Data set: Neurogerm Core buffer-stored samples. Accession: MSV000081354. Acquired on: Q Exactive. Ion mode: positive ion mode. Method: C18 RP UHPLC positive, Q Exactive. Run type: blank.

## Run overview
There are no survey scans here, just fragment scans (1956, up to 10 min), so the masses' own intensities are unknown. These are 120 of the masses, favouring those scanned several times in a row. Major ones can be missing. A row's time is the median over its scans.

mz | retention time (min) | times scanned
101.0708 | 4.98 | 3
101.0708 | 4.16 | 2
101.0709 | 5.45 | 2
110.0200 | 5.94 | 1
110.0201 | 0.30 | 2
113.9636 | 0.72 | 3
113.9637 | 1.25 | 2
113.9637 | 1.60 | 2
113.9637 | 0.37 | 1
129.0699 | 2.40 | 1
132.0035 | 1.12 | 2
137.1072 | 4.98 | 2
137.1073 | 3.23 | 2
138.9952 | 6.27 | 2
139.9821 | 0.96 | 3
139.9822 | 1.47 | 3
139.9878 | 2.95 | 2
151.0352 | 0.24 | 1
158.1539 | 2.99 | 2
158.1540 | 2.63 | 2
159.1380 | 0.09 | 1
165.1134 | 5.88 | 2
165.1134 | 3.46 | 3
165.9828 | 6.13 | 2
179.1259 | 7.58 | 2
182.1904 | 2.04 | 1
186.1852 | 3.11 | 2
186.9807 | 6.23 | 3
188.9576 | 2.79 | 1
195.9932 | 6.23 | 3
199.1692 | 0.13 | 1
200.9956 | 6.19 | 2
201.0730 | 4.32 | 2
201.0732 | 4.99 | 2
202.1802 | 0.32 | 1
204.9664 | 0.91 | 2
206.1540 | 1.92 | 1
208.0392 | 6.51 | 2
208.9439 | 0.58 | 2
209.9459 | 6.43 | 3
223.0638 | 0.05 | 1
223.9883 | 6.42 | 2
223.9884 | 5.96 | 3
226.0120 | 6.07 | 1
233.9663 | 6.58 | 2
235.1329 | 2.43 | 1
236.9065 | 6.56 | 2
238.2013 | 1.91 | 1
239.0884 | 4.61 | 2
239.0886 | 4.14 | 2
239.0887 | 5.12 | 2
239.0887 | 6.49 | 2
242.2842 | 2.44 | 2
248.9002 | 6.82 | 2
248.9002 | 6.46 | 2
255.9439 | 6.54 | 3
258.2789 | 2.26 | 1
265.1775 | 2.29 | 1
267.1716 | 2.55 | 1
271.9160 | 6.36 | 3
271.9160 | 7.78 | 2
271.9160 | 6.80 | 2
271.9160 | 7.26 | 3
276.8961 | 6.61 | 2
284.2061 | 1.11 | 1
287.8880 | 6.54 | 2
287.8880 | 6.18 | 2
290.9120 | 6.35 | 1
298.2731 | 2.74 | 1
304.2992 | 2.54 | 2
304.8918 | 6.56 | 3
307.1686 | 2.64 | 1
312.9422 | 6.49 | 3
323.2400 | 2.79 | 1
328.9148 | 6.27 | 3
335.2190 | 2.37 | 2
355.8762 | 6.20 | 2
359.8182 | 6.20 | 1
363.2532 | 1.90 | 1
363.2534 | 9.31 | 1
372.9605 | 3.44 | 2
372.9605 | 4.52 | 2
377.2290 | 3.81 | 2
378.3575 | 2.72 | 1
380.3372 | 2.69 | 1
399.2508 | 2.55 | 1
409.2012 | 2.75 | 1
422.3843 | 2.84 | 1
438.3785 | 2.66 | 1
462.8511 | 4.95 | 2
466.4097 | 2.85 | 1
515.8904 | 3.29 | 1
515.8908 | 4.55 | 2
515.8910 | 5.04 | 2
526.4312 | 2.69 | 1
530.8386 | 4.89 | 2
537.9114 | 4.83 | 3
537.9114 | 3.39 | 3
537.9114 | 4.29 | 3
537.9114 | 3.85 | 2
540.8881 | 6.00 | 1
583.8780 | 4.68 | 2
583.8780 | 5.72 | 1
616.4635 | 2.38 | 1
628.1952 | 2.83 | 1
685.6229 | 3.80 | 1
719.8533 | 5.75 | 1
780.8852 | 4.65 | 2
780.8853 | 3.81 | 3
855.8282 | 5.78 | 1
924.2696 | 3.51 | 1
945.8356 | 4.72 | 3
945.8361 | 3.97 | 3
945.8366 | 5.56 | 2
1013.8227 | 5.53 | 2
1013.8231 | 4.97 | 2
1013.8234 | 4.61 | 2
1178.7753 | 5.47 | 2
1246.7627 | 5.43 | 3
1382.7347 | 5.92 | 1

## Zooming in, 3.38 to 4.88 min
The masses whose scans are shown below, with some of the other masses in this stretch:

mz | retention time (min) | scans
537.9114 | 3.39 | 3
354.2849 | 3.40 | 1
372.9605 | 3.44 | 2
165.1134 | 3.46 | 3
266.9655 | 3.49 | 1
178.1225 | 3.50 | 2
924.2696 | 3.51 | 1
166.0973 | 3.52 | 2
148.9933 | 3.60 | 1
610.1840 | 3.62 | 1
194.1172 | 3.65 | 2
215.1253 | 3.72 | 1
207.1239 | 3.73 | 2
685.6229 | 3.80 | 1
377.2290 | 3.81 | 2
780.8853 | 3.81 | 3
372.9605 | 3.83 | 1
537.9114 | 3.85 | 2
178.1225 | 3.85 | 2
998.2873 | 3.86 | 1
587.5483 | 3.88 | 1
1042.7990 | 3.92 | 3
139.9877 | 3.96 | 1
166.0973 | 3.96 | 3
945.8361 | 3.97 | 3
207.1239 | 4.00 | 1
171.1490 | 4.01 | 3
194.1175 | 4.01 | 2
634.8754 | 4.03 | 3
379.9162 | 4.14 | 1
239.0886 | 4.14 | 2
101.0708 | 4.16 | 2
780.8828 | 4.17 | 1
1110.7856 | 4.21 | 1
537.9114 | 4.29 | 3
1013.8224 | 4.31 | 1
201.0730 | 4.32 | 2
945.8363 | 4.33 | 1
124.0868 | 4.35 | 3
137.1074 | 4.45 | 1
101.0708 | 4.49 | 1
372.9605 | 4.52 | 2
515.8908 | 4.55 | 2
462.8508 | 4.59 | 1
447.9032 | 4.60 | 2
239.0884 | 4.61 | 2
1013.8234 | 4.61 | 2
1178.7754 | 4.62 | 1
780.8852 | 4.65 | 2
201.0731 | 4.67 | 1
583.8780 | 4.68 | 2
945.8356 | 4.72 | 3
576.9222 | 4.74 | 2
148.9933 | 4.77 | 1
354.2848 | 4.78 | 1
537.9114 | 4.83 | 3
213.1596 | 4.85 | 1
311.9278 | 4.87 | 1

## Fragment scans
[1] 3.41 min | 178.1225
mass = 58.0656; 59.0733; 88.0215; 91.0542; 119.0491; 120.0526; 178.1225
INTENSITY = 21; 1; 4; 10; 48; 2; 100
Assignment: Ion formula C11H16NO+; adduct and structure open. Class: Benzene and substituted derivatives.
Structure candidates for C11H16NO [M]+, most likely first: (3-formylphenyl)methyl-trimethylazanium, C[N+](C)(C)Cc1cccc(C=O)c1 0.34; (2-formylphenyl)methyl-trimethylazanium, C[N+](C)(C)Cc1ccccc1C=O 0.27; trimethyl(phenacyl)azanium, C[N+](C)(C)CC(=O)c1ccccc1 0.16; (4-formylphenyl)methyl-trimethylazanium, C[N+](C)(C)Cc1ccc(C=O)cc1 0.04; other 0.19
Peak formulas, by exact mass: 58.0656 C3H8N+; 91.0542 C7H7+ (C4H9NO lost); 119.0491 C8H7O+ (C3H9N lost); 178.1225 precursor

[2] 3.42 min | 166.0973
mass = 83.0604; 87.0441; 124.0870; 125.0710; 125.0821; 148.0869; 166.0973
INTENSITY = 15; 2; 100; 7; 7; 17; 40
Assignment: C8H12N3O+; most likely C8H11N3O as [M+H]+. No structure assigned.
Structure candidates for C8H11N3O [M+H]+, most likely first: N-(2,5-dimethylpyrimidin-4-yl)acetamide, CC(=O)Nc1nc(C)ncc1C (in silico) 0.09; CC(=O)Nc1cnc(C)nc1C (in silico) 0.04; CC(=O)Nc1nc(C)cnc1C (in silico) 0.04; other 0.83
Peak formulas, by exact mass: 83.0604 C4H7N2+ (C4H5NO lost); 124.0870 C6H10N3+ (C2H2O lost); 125.0710 C6H9N2O+ (C2H3N lost); 148.0869 C8H10N3+ (H2O lost); 166.0973 precursor

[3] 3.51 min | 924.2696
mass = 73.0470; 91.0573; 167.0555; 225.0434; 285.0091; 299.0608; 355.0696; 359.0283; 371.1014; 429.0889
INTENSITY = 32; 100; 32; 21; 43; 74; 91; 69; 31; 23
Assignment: Reads as siloxane background ion.

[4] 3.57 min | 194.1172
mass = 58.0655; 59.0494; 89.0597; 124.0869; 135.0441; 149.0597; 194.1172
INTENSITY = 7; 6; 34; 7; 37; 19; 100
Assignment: Ion formula C11H16NO2+; adduct and structure open.
Structure candidates, most likely first: (3-carboxyphenyl)methyl-trimethylazanium, C[N+](C)(C)Cc1cccc(C(=O)O)c1 as [M]+ 0.22; (4-carboxyphenyl)methyl-trimethylazanium, C[N+](C)(C)Cc1ccc(C(=O)O)cc1 as [M]+ 0.17; 1,3-Benzodioxolylbutanamine, CCC(N)Cc1ccc2c(c1)OCO2 as [M+H]+ 0.11; C[N+](C)(C)CC(=O)c1ccc(O)cc1 as [M]+ (in silico) 0.03; other 0.47
Peak formulas, by exact mass: 58.0655 C3H8N+; 59.0494 C3H7O+; 135.0441 C8H7O2+ (C3H9N lost); 149.0597 C9H9O2+ (C2H7N lost); 194.1172 precursor

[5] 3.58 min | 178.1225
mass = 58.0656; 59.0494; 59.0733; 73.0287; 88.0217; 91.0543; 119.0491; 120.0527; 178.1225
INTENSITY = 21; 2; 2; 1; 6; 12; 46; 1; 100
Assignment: Ion formula C11H16NO+; adduct and structure open. Class: Benzene and substituted derivatives.
Structure candidates for C11H16NO [M]+, most likely first: (3-formylphenyl)methyl-trimethylazanium, C[N+](C)(C)Cc1cccc(C=O)c1 0.34; (2-formylphenyl)methyl-trimethylazanium, C[N+](C)(C)Cc1ccccc1C=O 0.27; trimethyl(phenacyl)azanium, C[N+](C)(C)CC(=O)c1ccccc1 0.16; (4-formylphenyl)methyl-trimethylazanium, C[N+](C)(C)Cc1ccc(C=O)cc1 0.04; other 0.19
Peak formulas, by exact mass: 58.0656 C3H8N+; 91.0543 C7H7+ (C4H9NO lost); 119.0491 C8H7O+ (C3H9N lost); 178.1225 precursor

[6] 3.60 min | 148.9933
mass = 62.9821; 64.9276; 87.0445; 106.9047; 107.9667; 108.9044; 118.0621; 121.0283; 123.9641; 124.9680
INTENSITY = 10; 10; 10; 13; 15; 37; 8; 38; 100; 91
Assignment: Reads as inorganic or metal-containing ion.

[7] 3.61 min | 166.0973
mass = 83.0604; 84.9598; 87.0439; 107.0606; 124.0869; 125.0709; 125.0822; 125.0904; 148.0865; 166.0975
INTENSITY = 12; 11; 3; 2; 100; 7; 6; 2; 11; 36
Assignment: C8H12N3O+; most likely C8H11N3O as [M+H]+. No structure assigned.
Peak formulas, by exact mass: 83.0604 C4H7N2+ (C4H5NO lost); 124.0869 C6H10N3+ (C2H2O lost); 125.0709 C6H9N2O+ (C2H3N lost); 148.0865 C8H10N3+ (H2O lost); 166.0975 precursor

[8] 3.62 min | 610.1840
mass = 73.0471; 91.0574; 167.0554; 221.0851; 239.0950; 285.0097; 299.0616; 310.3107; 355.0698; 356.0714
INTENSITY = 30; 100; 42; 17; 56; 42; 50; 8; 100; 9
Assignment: Reads as siloxane background ion.

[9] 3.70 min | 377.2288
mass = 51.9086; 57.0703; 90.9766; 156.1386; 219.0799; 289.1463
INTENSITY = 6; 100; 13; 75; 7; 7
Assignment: Formula candidates: C17H33N2O7+, score 0.20.

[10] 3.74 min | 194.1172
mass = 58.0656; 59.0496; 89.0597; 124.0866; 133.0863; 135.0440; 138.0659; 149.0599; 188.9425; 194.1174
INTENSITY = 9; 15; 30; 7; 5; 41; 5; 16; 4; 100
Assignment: Ion formula C11H16NO2+; adduct and structure open.
Structure candidates, most likely first: (3-carboxyphenyl)methyl-trimethylazanium, C[N+](C)(C)Cc1cccc(C(=O)O)c1 as [M]+ 0.22; (4-carboxyphenyl)methyl-trimethylazanium, C[N+](C)(C)Cc1ccc(C(=O)O)cc1 as [M]+ 0.17; 1,3-Benzodioxolylbutanamine, CCC(N)Cc1ccc2c(c1)OCO2 as [M+H]+ 0.11; C[N+](C)(C)CC(=O)c1ccc(O)cc1 as [M]+ (in silico) 0.03; other 0.47
Peak formulas, by exact mass: 58.0656 C3H8N+; 59.0496 C3H7O+; 135.0440 C8H7O2+ (C3H9N lost); 149.0599 C9H9O2+ (C2H7N lost); 194.1174 precursor

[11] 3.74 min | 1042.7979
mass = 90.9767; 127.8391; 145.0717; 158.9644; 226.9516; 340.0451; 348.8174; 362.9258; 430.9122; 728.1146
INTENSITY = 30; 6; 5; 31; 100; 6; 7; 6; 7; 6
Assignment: Reads as salt cluster ion.

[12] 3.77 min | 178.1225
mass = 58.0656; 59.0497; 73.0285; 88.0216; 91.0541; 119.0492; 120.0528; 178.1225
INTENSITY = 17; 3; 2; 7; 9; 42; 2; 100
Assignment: Ion formula C11H16NO+; adduct and structure open. Class: Benzene and substituted derivatives.
Structure candidates for C11H16NO [M]+, most likely first: (3-formylphenyl)methyl-trimethylazanium, C[N+](C)(C)Cc1cccc(C=O)c1 0.34; (2-formylphenyl)methyl-trimethylazanium, C[N+](C)(C)Cc1ccccc1C=O 0.27; trimethyl(phenacyl)azanium, C[N+](C)(C)CC(=O)c1ccccc1 0.16; (4-formylphenyl)methyl-trimethylazanium, C[N+](C)(C)Cc1ccc(C=O)cc1 0.04; other 0.19
Peak formulas, by exact mass: 58.0656 C3H8N+; 59.0497 C3H7O+; 91.0541 C7H7+ (C4H9NO lost); 119.0492 C8H7O+ (C3H9N lost); 178.1225 precursor

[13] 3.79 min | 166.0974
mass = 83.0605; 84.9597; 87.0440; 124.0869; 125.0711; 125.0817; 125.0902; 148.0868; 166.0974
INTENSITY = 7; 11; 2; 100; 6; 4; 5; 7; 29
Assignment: C8H12N3O+; most likely C8H11N3O as [M+H]+. No structure assigned. A better scan would help confirm this.
Peak formulas, by exact mass: 83.0605 C4H7N2+ (C4H5NO lost); 124.0869 C6H10N3+ (C2H2O lost); 125.0711 C6H9N2O+ (C2H3N lost); 148.0868 C8H10N3+ (H2O lost); 166.0974 precursor

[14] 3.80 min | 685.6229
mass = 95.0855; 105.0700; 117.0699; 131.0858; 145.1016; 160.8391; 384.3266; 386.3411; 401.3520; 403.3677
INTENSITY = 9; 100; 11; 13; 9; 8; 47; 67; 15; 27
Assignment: C44H81N2O3+; most likely C44H80N2O3 as [M+H]+. No structure assigned. Class: Fatty Acyls.
Peak formulas, by exact mass: 95.0855 C7H11+; 105.0700 C8H9+; 117.0699 C9H9+; 131.0858 C10H11+; 145.1016 C11H13+; 384.3266 C26H42NO+; 386.3411 C26H44NO+; 401.3520 C26H45N2O+; 403.3677 C26H47N2O+

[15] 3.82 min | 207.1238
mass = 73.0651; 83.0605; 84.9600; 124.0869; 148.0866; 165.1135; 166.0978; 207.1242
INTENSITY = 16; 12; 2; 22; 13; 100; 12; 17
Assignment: Ion formula C10H15N4O+; adduct and structure open.
Peak formulas, by exact mass: 73.0651 C4H9O+; 83.0605 C4H7N2+; 124.0869 C6H10N3+ (C4H5NO lost); 148.0866 C8H10N3+ (C2H5NO lost); 165.1135 C8H13N4+ (C2H2O lost); 166.0978 C8H12N3O+ (C2H3N lost); 207.1242 precursor

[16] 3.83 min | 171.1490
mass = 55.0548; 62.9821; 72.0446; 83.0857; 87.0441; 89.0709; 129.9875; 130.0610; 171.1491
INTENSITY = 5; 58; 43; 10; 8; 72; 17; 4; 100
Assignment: C9H19N2O+; most likely C9H18N2O as [M+H]+. No structure assigned.
Structure candidates for C9H18N2O [M+H]+, most likely first: 3-Cyclohexyl-1,1-dimethylurea, CN(C)C(=O)NC1CCCCC1 0.16; other 0.84
Peak formulas, by exact mass: 55.0548 C4H7+; 72.0446 C3H6NO+ (C6H13N lost); 83.0857 C6H11+ (C3H8N2O lost); 89.0709 C3H9N2O+ (C6H10 lost); 171.1491 precursor

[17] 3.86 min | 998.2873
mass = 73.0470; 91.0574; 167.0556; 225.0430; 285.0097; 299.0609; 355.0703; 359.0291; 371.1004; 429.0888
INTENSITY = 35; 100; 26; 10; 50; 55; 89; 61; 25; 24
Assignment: Reads as siloxane background ion.

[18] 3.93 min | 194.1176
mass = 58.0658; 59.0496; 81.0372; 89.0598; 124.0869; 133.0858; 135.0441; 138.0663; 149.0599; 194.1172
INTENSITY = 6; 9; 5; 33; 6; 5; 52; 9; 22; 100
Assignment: Ion formula C11H16NO2+; adduct and structure open.
Structure candidates, most likely first: (3-carboxyphenyl)methyl-trimethylazanium, C[N+](C)(C)Cc1cccc(C(=O)O)c1 as [M]+ 0.22; (4-carboxyphenyl)methyl-trimethylazanium, C[N+](C)(C)Cc1ccc(C(=O)O)cc1 as [M]+ 0.17; 1,3-Benzodioxolylbutanamine, CCC(N)Cc1ccc2c(c1)OCO2 as [M+H]+ 0.11; C[N+](C)(C)CC(=O)c1ccc(O)cc1 as [M]+ (in silico) 0.03; other 0.47
Peak formulas, by exact mass: 58.0658 C3H8N+; 59.0496 C3H7O+; 135.0441 C8H7O2+ (C3H9N lost); 149.0599 C9H9O2+ (C2H7N lost); 194.1172 precursor

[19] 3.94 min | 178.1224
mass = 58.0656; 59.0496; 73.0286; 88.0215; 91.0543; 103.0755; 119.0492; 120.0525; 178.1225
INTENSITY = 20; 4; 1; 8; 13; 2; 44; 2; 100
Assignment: Ion formula C11H16NO+; adduct and structure open. Class: Benzene and substituted derivatives.
Structure candidates for C11H16NO [M]+, most likely first: (3-formylphenyl)methyl-trimethylazanium, C[N+](C)(C)Cc1cccc(C=O)c1 0.34; (2-formylphenyl)methyl-trimethylazanium, C[N+](C)(C)Cc1ccccc1C=O 0.27; trimethyl(phenacyl)azanium, C[N+](C)(C)CC(=O)c1ccccc1 0.16; (4-formylphenyl)methyl-trimethylazanium, C[N+](C)(C)Cc1ccc(C=O)cc1 0.04; other 0.19
Peak formulas, by exact mass: 58.0656 C3H8N+; 59.0496 C3H7O+; 91.0543 C7H7+ (C4H9NO lost); 119.0492 C8H7O+ (C3H9N lost); 178.1225 precursor

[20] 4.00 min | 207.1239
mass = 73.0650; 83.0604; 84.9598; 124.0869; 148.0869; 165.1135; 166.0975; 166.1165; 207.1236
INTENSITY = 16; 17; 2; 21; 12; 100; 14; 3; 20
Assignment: Ion formula C10H15N4O+; adduct and structure open.
Peak formulas, by exact mass: 73.0650 C4H9O+; 83.0604 C4H7N2+; 124.0869 C6H10N3+ (C4H5NO lost); 148.0869 C8H10N3+ (C2H5NO lost); 165.1135 C8H13N4+ (C2H2O lost); 166.0975 C8H12N3O+ (C2H3N lost); 207.1236 precursor

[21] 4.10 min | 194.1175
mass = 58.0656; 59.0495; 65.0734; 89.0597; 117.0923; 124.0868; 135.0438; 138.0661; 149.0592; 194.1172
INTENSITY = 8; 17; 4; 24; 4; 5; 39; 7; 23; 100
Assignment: Ion formula C11H16NO2+; adduct and structure open.
Structure candidates for C11H15NO2 [M+H]+, most likely first: 1,3-Benzodioxolylbutanamine, CCC(N)Cc1ccc2c(c1)OCO2 0.32; 3,4-Methylenedioxyphentermine, CC(C)(N)Cc1ccc2c(c1)OCO2 0.04; other 0.64
Peak formulas, by exact mass: 58.0656 C3H8N+; 59.0495 C3H7O+; 135.0438 C8H7O2+ (C3H9N lost); 149.0592 C9H9O2+ (C2H7N lost); 194.1172 precursor

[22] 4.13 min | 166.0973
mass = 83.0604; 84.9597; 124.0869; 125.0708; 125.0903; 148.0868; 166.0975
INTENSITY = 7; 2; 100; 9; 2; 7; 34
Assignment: C8H12N3O+; most likely C8H11N3O as [M+H]+. No structure assigned.
Structure candidates for C8H11N3O [M+H]+, most likely first: N-(2,5-dimethylpyrimidin-4-yl)acetamide, CC(=O)Nc1nc(C)ncc1C (in silico) 0.09; CC(=O)Nc1cnc(C)nc1C (in silico) 0.04; CC(=O)Nc1nc(C)cnc1C (in silico) 0.04; other 0.83
Peak formulas, by exact mass: 83.0604 C4H7N2+ (C4H5NO lost); 124.0869 C6H10N3+ (C2H2O lost); 125.0708 C6H9N2O+ (C2H3N lost); 148.0868 C8H10N3+ (H2O lost); 166.0975 precursor

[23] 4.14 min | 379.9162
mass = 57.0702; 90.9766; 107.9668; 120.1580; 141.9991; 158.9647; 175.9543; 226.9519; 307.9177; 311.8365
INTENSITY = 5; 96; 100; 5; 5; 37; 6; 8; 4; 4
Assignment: Reads as inorganic or metal-containing ion.

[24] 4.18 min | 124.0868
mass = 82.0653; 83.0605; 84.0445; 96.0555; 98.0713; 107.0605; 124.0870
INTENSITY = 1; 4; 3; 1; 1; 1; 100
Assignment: Ion formula C6H10N3+; adduct and structure open. Class: Diazines.
Peak formulas, by exact mass: 82.0653 C5H8N+ (CH2N2 lost); 83.0605 C4H7N2+ (C2H3N lost); 96.0555 C4H6N3+ (C2H4 lost); 98.0713 C4H8N3+ (C2H2 lost); 107.0605 C6H7N2+ (NH3 lost); 124.0870 precursor

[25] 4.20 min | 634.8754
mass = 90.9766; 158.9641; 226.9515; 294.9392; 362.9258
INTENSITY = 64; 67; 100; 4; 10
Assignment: Reads as salt cluster ion.

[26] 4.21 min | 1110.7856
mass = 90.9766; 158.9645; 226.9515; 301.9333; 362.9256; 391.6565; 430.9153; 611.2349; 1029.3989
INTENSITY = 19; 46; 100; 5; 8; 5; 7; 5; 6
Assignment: Reads as salt cluster ion.

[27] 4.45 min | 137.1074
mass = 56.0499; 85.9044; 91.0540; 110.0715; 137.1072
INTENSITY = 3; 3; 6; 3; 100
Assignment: C8H13N2+; most likely C8H12N2 as [M+H]+. No structure assigned.
Structure candidates for C8H12N2 [M+H]+, most likely first: (2-methylazepin-2-yl)methanamine, CC1(CN)C=CC=CC=N1 0.26; NCc1cccc(CN)c1 0.10; 7a-methyl-1,2,3,3a-tetrahydrobenzimidazole, CC12C=CC=CC1NCN2 0.10; Cc1cc(N)c(N)cc1C 0.05; other 0.49
Peak formulas, by exact mass: 56.0499 C3H6N+ (C5H7N lost); 91.0540 C7H7+ (CH6N2 lost); 137.1072 precursor

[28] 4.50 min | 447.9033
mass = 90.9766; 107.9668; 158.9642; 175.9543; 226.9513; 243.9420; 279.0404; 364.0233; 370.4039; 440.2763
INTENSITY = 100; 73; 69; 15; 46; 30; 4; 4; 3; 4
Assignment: Reads as inorganic or metal-containing ion.

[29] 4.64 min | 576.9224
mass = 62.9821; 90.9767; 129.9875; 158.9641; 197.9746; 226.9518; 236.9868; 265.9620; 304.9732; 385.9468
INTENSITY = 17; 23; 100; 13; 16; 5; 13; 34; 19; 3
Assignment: Reads as inorganic or metal-containing ion.

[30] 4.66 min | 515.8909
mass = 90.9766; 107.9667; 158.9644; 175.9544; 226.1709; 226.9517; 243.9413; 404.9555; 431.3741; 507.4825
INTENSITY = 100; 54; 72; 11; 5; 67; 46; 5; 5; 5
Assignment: Reads as inorganic or metal-containing ion.

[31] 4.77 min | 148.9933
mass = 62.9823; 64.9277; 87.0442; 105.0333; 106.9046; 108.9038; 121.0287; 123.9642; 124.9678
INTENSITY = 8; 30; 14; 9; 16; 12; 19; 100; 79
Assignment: Reads as inorganic or metal-containing ion.

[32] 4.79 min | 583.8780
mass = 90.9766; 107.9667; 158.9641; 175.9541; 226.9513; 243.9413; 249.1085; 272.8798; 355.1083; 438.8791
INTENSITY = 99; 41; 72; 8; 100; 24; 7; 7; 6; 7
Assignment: Reads as inorganic or metal-containing ion.

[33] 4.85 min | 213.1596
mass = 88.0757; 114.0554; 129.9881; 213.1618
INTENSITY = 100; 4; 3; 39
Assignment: C11H21N2O2+; most likely C11H20N2O2 as [M+H]+. No structure assigned.
Peak formulas, by exact mass: 88.0757 C4H10NO+; 213.1618 precursor

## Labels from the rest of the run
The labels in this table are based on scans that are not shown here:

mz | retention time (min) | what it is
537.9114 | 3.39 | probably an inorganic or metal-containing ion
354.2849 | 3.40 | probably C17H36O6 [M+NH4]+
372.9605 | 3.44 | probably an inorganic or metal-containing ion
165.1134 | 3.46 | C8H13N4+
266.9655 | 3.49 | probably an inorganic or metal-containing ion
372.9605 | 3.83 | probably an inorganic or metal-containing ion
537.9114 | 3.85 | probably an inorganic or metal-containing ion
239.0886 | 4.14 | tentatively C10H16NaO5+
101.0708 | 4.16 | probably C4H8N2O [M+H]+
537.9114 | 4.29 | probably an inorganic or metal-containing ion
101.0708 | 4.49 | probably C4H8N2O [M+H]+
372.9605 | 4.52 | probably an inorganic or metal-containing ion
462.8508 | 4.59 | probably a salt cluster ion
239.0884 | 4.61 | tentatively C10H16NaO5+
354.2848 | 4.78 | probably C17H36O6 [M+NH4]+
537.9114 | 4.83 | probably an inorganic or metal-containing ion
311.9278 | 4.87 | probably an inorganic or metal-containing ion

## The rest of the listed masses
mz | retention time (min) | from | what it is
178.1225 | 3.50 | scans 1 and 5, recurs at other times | C11H16NO+ (perhaps background, or a peak's tail)
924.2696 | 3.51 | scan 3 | probably a siloxane background ion
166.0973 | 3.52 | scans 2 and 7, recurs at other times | probably C8H11N3O [M+H]+ (perhaps background, or a peak's tail)
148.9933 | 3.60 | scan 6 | probably an inorganic or metal-containing ion
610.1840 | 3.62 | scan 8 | probably a siloxane background ion
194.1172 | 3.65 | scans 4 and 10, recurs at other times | C11H16NO2+ (perhaps background, or a peak's tail)
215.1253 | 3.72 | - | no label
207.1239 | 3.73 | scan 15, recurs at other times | C10H15N4O+ (perhaps background, or a peak's tail)
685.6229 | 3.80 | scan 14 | probably C44H80N2O3 [M+H]+
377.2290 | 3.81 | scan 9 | no label
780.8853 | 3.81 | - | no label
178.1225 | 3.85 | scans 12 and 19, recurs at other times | C11H16NO+ (perhaps background, or a peak's tail)
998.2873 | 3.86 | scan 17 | probably a siloxane background ion
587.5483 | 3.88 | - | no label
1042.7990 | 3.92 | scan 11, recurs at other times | probably a salt cluster ion (perhaps background, or a peak's tail)
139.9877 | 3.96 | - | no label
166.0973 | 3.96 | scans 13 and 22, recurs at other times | probably C8H11N3O [M+H]+ (perhaps background, or a peak's tail)
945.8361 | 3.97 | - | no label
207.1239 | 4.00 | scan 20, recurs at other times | C10H15N4O+ (perhaps background, or a peak's tail)
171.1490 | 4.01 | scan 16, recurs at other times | probably C9H18N2O [M+H]+ (perhaps background, or a peak's tail)
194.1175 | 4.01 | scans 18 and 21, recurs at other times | C11H16NO2+ (perhaps background, or a peak's tail)
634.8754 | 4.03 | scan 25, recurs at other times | probably a salt cluster ion (perhaps background, or a peak's tail)
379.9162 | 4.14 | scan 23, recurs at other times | probably an inorganic or metal-containing ion (perhaps background, or a peak's tail)
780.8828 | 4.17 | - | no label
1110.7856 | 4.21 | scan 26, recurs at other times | probably a salt cluster ion (perhaps background, or a peak's tail)
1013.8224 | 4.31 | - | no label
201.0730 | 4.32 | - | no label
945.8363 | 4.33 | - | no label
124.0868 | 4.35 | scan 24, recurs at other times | C6H10N3+ (perhaps background, or a peak's tail)
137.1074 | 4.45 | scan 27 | probably C8H12N2 [M+H]+
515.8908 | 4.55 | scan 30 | probably an inorganic or metal-containing ion
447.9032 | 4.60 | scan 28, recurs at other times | probably an inorganic or metal-containing ion (perhaps background, or a peak's tail)
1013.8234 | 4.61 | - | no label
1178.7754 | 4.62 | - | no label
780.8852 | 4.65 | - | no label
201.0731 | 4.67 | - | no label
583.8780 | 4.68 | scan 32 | probably an inorganic or metal-containing ion
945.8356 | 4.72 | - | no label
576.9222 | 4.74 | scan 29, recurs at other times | probably an inorganic or metal-containing ion (perhaps background, or a peak's tail)
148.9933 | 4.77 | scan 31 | probably an inorganic or metal-containing ion
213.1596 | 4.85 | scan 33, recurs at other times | probably C11H20N2O2 [M+H]+ (perhaps background, or a peak's tail)